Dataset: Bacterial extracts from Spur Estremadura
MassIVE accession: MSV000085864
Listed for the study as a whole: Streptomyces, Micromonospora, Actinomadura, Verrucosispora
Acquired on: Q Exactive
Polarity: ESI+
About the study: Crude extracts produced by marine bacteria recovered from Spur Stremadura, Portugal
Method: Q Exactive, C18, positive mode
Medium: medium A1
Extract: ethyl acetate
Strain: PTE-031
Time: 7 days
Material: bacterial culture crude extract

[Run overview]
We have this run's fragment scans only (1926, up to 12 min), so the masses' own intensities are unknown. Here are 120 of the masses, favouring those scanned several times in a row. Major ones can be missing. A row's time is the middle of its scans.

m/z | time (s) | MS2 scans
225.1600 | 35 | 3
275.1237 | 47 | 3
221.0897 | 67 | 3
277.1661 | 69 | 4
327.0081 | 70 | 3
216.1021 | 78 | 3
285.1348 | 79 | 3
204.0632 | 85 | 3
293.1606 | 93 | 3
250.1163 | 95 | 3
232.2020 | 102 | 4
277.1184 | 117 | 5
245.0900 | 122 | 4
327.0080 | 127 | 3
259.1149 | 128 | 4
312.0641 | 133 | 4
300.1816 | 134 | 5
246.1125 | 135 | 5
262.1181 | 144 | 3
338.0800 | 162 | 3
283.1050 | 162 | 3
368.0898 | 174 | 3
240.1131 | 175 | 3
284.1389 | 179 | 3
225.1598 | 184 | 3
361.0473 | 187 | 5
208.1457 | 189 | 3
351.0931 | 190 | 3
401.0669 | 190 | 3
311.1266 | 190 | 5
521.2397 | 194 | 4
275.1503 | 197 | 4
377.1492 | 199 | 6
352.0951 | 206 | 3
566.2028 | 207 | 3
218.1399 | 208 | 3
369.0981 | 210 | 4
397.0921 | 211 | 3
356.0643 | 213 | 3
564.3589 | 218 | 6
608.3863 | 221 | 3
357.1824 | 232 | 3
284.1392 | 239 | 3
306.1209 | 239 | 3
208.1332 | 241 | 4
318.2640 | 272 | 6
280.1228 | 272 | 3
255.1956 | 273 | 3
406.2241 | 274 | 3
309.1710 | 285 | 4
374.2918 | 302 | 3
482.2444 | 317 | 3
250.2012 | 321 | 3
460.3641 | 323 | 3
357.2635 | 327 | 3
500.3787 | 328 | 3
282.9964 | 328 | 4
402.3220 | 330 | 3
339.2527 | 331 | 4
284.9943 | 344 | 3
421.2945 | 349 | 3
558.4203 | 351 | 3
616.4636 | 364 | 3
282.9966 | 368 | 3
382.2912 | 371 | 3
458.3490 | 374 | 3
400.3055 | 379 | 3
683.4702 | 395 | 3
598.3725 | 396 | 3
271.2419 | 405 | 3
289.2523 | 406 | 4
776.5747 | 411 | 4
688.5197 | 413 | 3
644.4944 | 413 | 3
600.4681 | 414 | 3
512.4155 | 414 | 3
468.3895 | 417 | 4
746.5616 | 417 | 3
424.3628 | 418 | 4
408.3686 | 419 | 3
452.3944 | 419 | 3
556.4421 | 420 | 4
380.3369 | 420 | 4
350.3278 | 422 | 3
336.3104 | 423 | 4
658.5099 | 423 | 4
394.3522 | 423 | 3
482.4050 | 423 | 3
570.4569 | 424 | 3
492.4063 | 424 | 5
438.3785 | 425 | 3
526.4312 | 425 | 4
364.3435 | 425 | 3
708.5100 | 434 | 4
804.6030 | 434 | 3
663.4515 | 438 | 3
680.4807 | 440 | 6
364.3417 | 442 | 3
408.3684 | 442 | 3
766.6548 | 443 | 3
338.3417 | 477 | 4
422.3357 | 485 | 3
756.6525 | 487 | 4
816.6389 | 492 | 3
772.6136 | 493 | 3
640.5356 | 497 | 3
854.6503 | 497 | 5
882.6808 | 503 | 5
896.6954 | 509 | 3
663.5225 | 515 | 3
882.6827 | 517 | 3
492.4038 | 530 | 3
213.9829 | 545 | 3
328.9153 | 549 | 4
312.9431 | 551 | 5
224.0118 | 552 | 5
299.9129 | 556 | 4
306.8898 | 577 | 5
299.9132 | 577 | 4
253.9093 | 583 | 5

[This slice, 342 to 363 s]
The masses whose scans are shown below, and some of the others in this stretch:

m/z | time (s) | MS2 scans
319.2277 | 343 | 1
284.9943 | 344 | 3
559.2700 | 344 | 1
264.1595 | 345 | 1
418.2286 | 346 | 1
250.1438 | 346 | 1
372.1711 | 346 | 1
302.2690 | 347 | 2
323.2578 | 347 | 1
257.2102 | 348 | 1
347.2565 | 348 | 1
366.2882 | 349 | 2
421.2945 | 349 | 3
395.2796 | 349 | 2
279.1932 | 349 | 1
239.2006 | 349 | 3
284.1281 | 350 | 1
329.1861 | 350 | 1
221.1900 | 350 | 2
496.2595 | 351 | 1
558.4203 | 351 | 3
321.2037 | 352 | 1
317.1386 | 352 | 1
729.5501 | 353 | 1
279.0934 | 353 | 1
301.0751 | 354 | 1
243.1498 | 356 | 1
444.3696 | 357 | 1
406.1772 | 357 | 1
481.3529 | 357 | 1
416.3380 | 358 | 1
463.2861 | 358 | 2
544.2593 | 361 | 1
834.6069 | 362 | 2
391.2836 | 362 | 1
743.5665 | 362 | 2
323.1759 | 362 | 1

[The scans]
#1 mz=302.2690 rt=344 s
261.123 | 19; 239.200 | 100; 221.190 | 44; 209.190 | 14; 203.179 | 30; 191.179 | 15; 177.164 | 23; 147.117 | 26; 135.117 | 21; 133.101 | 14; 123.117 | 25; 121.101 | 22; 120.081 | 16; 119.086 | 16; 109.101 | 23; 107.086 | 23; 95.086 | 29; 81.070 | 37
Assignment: Likely formula C17H32O3 ([M+NH4]+, ion C17H36NO3+).
Peaks:
- m/z 81.070 C6H9+
- m/z 95.086 C7H11+
- m/z 107.086 C8H11+
- m/z 109.101 C8H13+
- m/z 119.086 C9H11+
- m/z 121.101 C9H13+
- m/z 123.117 C9H15+
- m/z 133.101 C10H13+
- m/z 135.117 C10H15+
- m/z 147.117 C11H15+
- m/z 191.179 C14H23+
- m/z 203.179 C15H23+
- m/z 209.190 C14H25O+
- m/z 221.190 C15H25O+
- m/z 239.200 C15H27O2+

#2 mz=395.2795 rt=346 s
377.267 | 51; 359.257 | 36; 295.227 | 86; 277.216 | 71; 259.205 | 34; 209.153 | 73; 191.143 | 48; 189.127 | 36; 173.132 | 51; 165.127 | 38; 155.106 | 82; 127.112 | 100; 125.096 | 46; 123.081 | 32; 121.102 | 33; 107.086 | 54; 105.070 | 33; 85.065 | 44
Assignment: Composition C23H39O5+; not identified further. This scan alone may not settle the call.
Peaks:
- m/z 85.065 C5H9O+
- m/z 105.070 C8H9+
- m/z 107.086 C8H11+
- m/z 121.102 C9H13+
- m/z 123.081 C8H11O+
- m/z 125.096 C8H13O+
- m/z 127.112 C8H15O+
- m/z 155.106 C9H15O2+
- m/z 165.127 C11H17O+
- m/z 173.132 C13H17+
- m/z 189.127 C13H17O+
- m/z 191.143 C13H19O+
- m/z 209.153 C13H21O2+
- m/z 259.205 C18H27O+
- m/z 277.216 C18H29O2+
- m/z 295.227 C18H31O3+
- m/z 359.257 C23H35O3+
- m/z 377.267 C23H37O4+

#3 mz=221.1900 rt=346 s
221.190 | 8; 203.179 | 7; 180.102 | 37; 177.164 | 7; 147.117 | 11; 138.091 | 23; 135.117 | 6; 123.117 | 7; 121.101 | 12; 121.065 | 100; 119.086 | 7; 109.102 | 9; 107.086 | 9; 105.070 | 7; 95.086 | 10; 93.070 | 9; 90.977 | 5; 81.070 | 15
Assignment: Composition C15H25O+; not identified further.
Peaks:
- m/z 81.070 C6H9+
- m/z 93.070 C7H9+
- m/z 95.086 C7H11+
- m/z 105.070 C8H9+
- m/z 107.086 C8H11+
- m/z 109.102 C8H13+
- m/z 119.086 C9H11+
- m/z 121.065 C8H9O+
- m/z 121.101 C9H13+
- m/z 123.117 C9H15+
- m/z 135.117 C10H15+
- m/z 147.117 C11H15+
- m/z 177.164 C13H21+
- m/z 203.179 C15H23+
- m/z 221.190 precursor

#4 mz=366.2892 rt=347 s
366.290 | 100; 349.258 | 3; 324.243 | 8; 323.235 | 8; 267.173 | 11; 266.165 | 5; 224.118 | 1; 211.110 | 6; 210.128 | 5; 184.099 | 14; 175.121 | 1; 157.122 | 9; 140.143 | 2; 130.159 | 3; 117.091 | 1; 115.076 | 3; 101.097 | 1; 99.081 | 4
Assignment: Losses from the precursor: C3H6 to 324.243. Fragments with one fitting formula: 140.143 C9H18N+, 130.159 C8H20N+, 101.097 C6H13O+, 99.081 C6H11O+. No confident formula. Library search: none.

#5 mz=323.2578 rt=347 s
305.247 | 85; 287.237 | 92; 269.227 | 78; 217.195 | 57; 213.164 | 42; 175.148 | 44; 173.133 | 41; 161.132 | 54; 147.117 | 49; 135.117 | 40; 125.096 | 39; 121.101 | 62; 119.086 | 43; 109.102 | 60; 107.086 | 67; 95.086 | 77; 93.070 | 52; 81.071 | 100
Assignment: Likely formula C20H34O3 ([M+H]+, ion C20H35O3+).
Peaks:
- m/z 81.071 C6H9+
- m/z 93.070 C7H9+
- m/z 95.086 C7H11+
- m/z 107.086 C8H11+
- m/z 109.102 C8H13+
- m/z 119.086 C9H11+
- m/z 121.101 C9H13+
- m/z 125.096 C8H13O+
- m/z 135.117 C10H15+
- m/z 147.117 C11H15+
- m/z 161.132 C12H17+
- m/z 173.133 C13H17+
- m/z 175.148 C13H19+
- m/z 217.195 C16H25+
- m/z 269.227 C20H29+
- m/z 287.237 C20H31O+
- m/z 305.247 C20H33O2+

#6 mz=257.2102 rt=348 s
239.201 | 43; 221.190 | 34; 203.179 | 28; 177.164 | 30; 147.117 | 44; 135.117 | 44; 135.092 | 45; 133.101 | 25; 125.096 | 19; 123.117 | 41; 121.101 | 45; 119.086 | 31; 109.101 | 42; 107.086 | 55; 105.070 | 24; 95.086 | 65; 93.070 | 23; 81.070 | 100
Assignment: Composition C15H29O3+; not identified further.
Peaks:
- m/z 81.070 C6H9+
- m/z 93.070 C7H9+
- m/z 95.086 C7H11+
- m/z 105.070 C8H9+
- m/z 107.086 C8H11+
- m/z 109.101 C8H13+
- m/z 119.086 C9H11+
- m/z 121.101 C9H13+
- m/z 123.117 C9H15+
- m/z 125.096 C8H13O+
- m/z 133.101 C10H13+
- m/z 135.117 C10H15+
- m/z 177.164 C13H21+
- m/z 203.179 C15H23+
- m/z 221.190 C15H25O+
- m/z 239.201 C15H27O2+

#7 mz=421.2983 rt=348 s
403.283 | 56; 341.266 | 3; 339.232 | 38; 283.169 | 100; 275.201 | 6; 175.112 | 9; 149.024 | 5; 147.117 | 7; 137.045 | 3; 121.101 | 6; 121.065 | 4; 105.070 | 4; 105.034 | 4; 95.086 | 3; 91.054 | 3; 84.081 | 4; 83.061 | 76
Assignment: Fragments with one fitting formula: 147.117 C11H15+, 121.101 C9H13+, 83.061 C4H7N2+. No confident formula. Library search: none.

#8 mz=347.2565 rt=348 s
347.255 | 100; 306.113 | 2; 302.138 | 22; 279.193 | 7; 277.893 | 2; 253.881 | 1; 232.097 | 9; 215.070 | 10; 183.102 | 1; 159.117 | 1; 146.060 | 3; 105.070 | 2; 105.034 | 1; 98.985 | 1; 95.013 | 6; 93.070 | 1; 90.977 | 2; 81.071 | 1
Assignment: Losses from the precursor: C5H8 to 279.193. Fragments with one fitting formula: 159.117 C12H15+, 105.070 C8H9+, 95.013 C5H3O2+, 93.070 C7H9+, 81.071 C6H9+. No confident formula. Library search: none.

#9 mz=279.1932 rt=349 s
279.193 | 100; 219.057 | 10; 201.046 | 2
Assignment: Composition C15H28NaO3+; not identified further. This ion alone may not settle the call.

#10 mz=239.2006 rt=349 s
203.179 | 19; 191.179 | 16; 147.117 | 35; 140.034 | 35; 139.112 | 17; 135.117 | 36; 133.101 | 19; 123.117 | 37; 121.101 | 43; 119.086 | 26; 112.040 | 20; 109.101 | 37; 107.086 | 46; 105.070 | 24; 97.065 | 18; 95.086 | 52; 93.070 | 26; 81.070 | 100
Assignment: Composition C15H27O2+; not identified further.
Peaks:
- m/z 81.070 C6H9+
- m/z 93.070 C7H9+
- m/z 95.086 C7H11+
- m/z 97.065 C6H9O+
- m/z 105.070 C8H9+
- m/z 107.086 C8H11+
- m/z 109.101 C8H13+
- m/z 119.086 C9H11+
- m/z 121.101 C9H13+
- m/z 123.117 C9H15+
- m/z 135.117 C10H15+
- m/z 139.112 C9H15O+
- m/z 191.179 C14H23+
- m/z 203.179 C15H23+

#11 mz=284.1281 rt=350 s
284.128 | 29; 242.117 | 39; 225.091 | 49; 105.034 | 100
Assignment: Likely formula C17H17NO3 ([M+H]+, ion C17H18NO3+).
Peaks:
- m/z 105.034 C7H5O+
- m/z 225.091 C15H13O2+
- m/z 242.117 C15H16NO2+
- m/z 284.128 precursor
Candidates for C17H17NO3 [M+H]+, with the chance of each:
- methyl 2-benzamido-3-phenylpropanoate, COC(=O)C(Cc1ccccc1)NC(=O)c1ccccc1: 47%
- other: 53%

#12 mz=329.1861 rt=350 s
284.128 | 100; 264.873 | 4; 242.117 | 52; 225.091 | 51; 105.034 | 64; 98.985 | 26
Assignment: Likely formula C19H24N2O3 ([M+H]+, ion C19H25N2O3+).
Peaks:
- m/z 105.034 C7H5O+
- m/z 225.091 C15H13O2+
- m/z 242.117 C15H16NO2+
- m/z 284.128 C17H18NO3+

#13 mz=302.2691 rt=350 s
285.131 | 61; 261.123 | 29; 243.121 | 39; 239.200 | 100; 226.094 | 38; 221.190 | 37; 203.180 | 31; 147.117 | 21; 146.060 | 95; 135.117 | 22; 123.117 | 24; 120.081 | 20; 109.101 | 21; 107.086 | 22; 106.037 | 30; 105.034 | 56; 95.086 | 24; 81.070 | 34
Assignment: Composition C17H36NO3+; not identified further.
Peaks:
- m/z 81.070 C6H9+
- m/z 95.086 C7H11+
- m/z 107.086 C8H11+
- m/z 109.101 C8H13+
- m/z 123.117 C9H15+
- m/z 135.117 C10H15+
- m/z 147.117 C11H15+
- m/z 203.180 C15H23+
- m/z 221.190 C15H25O+
- m/z 239.200 C15H27O2+

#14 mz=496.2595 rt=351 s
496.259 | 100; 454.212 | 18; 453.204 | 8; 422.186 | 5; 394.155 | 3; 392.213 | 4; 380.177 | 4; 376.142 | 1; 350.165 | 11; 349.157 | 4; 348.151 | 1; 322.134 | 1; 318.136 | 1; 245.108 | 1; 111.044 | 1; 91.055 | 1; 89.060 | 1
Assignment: Losses from the precursor: C3H6 to 454.212. Formula candidates: C31H34N3O3+ 0.08. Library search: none.

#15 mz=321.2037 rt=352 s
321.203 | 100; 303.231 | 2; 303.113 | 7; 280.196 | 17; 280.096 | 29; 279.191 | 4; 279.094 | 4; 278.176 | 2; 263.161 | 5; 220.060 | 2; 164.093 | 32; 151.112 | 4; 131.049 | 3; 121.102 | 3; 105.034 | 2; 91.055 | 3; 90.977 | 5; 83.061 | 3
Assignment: Fragments with one fitting formula: 121.102 C9H13+, 91.055 C7H7+, 83.061 C4H7N2+. No confident formula. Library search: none.

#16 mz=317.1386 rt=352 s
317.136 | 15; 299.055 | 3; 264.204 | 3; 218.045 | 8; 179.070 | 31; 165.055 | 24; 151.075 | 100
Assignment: C18H20O5, [M+H]+: 1,2-bis(3,4-dimethoxyphenyl)ethanone or an isomer (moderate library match). COc1ccc(CC(=O)c2ccc(OC)c(OC)c2)cc1OC.
Peaks:
- m/z 151.075 C9H11O2+
- m/z 165.055 C9H9O3+
- m/z 179.070 C10H11O3+
- m/z 317.136 precursor

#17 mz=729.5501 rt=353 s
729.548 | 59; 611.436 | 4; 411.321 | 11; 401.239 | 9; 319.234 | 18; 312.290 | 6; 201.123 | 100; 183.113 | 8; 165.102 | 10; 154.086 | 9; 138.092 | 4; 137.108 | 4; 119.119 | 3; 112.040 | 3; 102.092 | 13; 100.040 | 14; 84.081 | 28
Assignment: Likely formula C37H72N6O8 ([M+H]+, ion C37H73N6O8+).
Peaks:
- m/z 84.081 C5H10N+
- m/z 100.040 C4H6NO2+
- m/z 102.092 C5H12NO+
- m/z 154.086 C8H12NO2+
- m/z 165.102 C9H13N2O+
- m/z 183.113 C9H15N2O2+
- m/z 201.123 C9H17N2O3+
- m/z 312.290 C19H38NO2+
- m/z 319.234 C14H31N4O4+
- m/z 401.239 C18H33N4O6+
- m/z 411.321 C23H43N2O4+
- m/z 729.548 precursor
Candidates for C37H72N6O8 [M+H]+, with the chance of each:
- CC(C)CCCCCCCCCCC(=O)N(O)CCCCCNC(=O)CCC(=O)N(O)CCCCCNC(=O)CCC(=O)N(O)CCCCCN: 7%
- CCCCCCCCCCCCCC(=O)N(O)CCCCCNC(=O)CCC(=O)N(O)CCCCCNC(=O)CCC(=O)N(O)CCCCCN: 3%
- other: 90%

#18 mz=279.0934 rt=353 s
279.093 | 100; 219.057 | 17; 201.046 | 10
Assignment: Composition C18H16OP+; not identified further.

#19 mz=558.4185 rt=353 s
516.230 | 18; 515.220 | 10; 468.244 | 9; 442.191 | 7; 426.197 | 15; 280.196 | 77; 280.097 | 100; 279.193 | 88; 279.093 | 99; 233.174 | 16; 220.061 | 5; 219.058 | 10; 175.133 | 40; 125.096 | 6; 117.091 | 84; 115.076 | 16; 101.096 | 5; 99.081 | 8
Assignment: Composition C27H60NO10+; not identified further.

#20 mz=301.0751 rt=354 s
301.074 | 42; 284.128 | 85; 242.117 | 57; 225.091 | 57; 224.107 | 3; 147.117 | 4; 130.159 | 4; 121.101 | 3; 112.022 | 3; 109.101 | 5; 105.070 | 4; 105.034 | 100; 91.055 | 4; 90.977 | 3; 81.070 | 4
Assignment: Composition C18H15NaOP+; not identified further. This ion alone may not settle the call. Much of the strong signal is not assigned to this ion.

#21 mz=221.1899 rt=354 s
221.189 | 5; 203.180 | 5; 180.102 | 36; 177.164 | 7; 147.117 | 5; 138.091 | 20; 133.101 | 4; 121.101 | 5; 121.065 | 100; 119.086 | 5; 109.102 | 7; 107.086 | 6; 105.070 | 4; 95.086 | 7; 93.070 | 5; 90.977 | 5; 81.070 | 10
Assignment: Likely formula C15H24O ([M+H]+, ion C15H25O+).
Peaks:
- m/z 81.070 C6H9+
- m/z 93.070 C7H9+
- m/z 95.086 C7H11+
- m/z 107.086 C8H11+
- m/z 109.102 C8H13+
- m/z 119.086 C9H11+
- m/z 121.065 C8H9O+
- m/z 121.101 C9H13+
- m/z 147.117 C11H15+
- m/z 177.164 C13H21+
- m/z 203.180 C15H23+
- m/z 221.189 precursor

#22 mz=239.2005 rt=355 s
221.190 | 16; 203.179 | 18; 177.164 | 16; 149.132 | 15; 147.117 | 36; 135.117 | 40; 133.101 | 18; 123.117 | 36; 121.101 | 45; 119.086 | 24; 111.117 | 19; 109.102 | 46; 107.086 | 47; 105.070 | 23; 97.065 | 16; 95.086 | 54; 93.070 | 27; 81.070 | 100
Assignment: Composition C15H27O2+; not identified further.
Peaks:
- m/z 81.070 C6H9+
- m/z 93.070 C7H9+
- m/z 95.086 C7H11+
- m/z 97.065 C6H9O+
- m/z 105.070 C8H9+
- m/z 107.086 C8H11+
- m/z 109.102 C8H13+
- m/z 111.117 C8H15+
- m/z 119.086 C9H11+
- m/z 121.101 C9H13+
- m/z 123.117 C9H15+
- m/z 135.117 C10H15+
- m/z 149.132 C11H17+
- m/z 177.164 C13H21+
- m/z 203.179 C15H23+
- m/z 221.190 C15H25O+

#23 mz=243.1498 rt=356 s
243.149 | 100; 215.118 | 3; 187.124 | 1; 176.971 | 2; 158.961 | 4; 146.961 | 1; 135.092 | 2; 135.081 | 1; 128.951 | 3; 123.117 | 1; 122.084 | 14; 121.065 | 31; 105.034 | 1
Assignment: Likely formula C15H18N2O ([M+H]+, ion C15H19N2O+).
Peaks:
- m/z 121.065 C8H9O+
- m/z 122.084 C7H10N2+•
- m/z 123.117 C9H15+
- m/z 135.092 C8H11N2+
- m/z 215.118 C13H15N2O+
- m/z 243.149 precursor

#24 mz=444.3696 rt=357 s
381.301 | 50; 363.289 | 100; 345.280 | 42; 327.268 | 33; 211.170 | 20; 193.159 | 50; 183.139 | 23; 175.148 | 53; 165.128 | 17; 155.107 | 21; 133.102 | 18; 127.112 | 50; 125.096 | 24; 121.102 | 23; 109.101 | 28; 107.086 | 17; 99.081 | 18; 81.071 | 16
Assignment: Formula candidates: C25H50NO5+ 0.83. If C25H50NO5+: fragment formulas: 381.301 C23H41O4+, 363.289 C23H39O3+, 345.280 C23H37O2+, 327.268 C23H35O+, 211.170 C13H23O2+, 193.159 C13H21O+, 183.139 C11H19O2+, 175.148 C13H19+, 165.128 C11H17O+, 155.107 C9H15O2+, 133.102 C10H13+, 127.112 C8H15O+, 125.096 C8H13O+, 121.102 C9H13+, 109.101 C8H13+, 107.086 C8H11+, 99.081 C6H11O+, 81.071 C6H9+. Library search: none.

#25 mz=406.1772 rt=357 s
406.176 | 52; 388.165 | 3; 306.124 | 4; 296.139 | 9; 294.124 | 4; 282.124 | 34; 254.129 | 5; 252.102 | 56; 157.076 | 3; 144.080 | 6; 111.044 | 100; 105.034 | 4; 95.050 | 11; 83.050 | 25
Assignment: Formula candidates: C20H25FN3O5+ 0.74; C23H24N3O4+ 0.21. Top candidate: [M+H]+ of C20H24FN3O5. If C20H25FN3O5+: assigned product ions: 144.080 C10H10N+, 83.050 C5H7O+. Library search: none.

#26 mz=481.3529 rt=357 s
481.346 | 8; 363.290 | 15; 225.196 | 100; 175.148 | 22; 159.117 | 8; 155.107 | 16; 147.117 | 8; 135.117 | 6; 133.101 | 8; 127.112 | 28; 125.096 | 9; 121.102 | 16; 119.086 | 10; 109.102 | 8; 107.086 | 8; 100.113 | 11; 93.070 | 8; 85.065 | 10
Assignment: Best ion formula, uncertain: C28H49O6+. This scan alone may not settle the call.
Peaks:
- m/z 85.065 C5H9O+
- m/z 93.070 C7H9+
- m/z 107.086 C8H11+
- m/z 109.102 C8H13+
- m/z 119.086 C9H11+
- m/z 121.102 C9H13+
- m/z 125.096 C8H13O+
- m/z 127.112 C8H15O+
- m/z 133.101 C10H13+
- m/z 135.117 C10H15+
- m/z 147.117 C11H15+
- m/z 155.107 C9H15O2+
- m/z 159.117 C12H15+
- m/z 175.148 C13H19+
- m/z 363.290 C23H39O3+

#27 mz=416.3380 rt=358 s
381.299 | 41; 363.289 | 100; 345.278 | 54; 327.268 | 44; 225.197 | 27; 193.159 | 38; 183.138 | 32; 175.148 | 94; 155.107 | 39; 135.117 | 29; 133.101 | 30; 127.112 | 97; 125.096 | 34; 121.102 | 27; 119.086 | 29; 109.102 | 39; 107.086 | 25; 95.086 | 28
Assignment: Losses from the precursor: H2O + NH3 to 381.299. Formula candidates: C23H46NO5+ 0.78. If C23H46NO5+: assigned product ions: 381.299 C23H41O4+, 363.289 C23H39O3+, 345.278 C23H37O2+, 327.268 C23H35O+, 193.159 C13H21O+, 183.138 C11H19O2+, 175.148 C13H19+, 155.107 C9H15O2+, 135.117 C10H15+, 133.101 C10H13+, 127.112 C8H15O+, 125.096 C8H13O+, 121.102 C9H13+, 119.086 C9H11+, 109.102 C8H13+, 107.086 C8H11+, 95.086 C7H11+. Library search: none.

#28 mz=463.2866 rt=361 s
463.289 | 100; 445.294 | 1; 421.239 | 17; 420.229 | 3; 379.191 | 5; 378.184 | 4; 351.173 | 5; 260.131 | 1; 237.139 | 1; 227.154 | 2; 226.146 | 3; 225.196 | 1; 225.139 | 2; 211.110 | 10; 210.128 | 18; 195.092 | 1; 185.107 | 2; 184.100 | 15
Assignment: Best ion formula, uncertain: C31H35N4+.
Peaks:
- m/z 184.100 C12H12N2+•
- m/z 185.107 C12H13N2+
- m/z 195.092 C13H11N2+
- m/z 210.128 C15H16N+
- m/z 211.110 C13H13N3+•
- m/z 225.139 C15H17N2+
- m/z 226.146 C15H18N2+•
- m/z 227.154 C15H19N2+
- m/z 237.139 C16H17N2+
- m/z 351.173 C24H21N3+•
- m/z 378.184 C25H22N4+•
- m/z 379.191 C25H23N4+
- m/z 420.229 C28H28N4+•
- m/z 421.239 C28H29N4+
- m/z 463.289 precursor

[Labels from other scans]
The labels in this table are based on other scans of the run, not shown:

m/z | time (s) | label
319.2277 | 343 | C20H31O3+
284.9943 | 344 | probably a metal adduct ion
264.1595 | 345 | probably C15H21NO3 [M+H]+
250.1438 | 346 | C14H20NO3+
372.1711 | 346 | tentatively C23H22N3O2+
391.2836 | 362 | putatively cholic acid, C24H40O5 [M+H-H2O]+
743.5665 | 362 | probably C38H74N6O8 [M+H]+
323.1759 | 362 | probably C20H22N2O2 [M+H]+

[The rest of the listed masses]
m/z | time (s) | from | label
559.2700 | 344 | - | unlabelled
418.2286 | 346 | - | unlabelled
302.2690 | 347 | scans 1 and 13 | probably C17H32O3 [M+NH4]+
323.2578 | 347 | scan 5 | probably C20H34O3 [M+H]+
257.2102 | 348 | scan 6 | C15H29O3+
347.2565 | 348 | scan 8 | unlabelled
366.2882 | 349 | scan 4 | unlabelled
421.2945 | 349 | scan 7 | unlabelled
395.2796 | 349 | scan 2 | probably C23H39O5+
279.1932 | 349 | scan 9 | probably C15H28NaO3+
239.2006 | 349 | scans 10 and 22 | C15H27O2+
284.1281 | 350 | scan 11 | probably C17H17NO3 [M+H]+
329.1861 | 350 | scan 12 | probably C19H24N2O3 [M+H]+
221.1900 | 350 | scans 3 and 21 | probably C15H24O [M+H]+
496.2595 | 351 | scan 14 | unlabelled
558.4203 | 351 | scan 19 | probably C27H60NO10+
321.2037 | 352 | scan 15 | unlabelled
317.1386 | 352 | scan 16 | tentatively 1,2-bis(3,4-dimethoxyphenyl)ethanone or an isomer, C18H20O5 [M+H]+
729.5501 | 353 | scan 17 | probably C37H72N6O8 [M+H]+
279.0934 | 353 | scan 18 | probably C18H16OP+
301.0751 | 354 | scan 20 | probably C18H15NaOP+ (the spectrum may be mixed)
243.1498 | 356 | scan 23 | probably C15H18N2O [M+H]+
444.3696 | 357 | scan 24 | unlabelled
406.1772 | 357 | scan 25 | unlabelled
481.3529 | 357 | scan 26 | tentatively C28H49O6+
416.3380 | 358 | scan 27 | unlabelled
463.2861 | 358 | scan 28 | tentatively C31H35N4+
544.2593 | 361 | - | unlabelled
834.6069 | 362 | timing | probably [2M+NH4]+ of the molecule that gives 391.2836 (putatively cholic acid)

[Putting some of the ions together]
- At 362 s, 2 masses probably come from one molecule, putatively cholic acid (C24H40O5): 391.2836 [M+H-H2O]+ and 834.6069 [2M+NH4]+.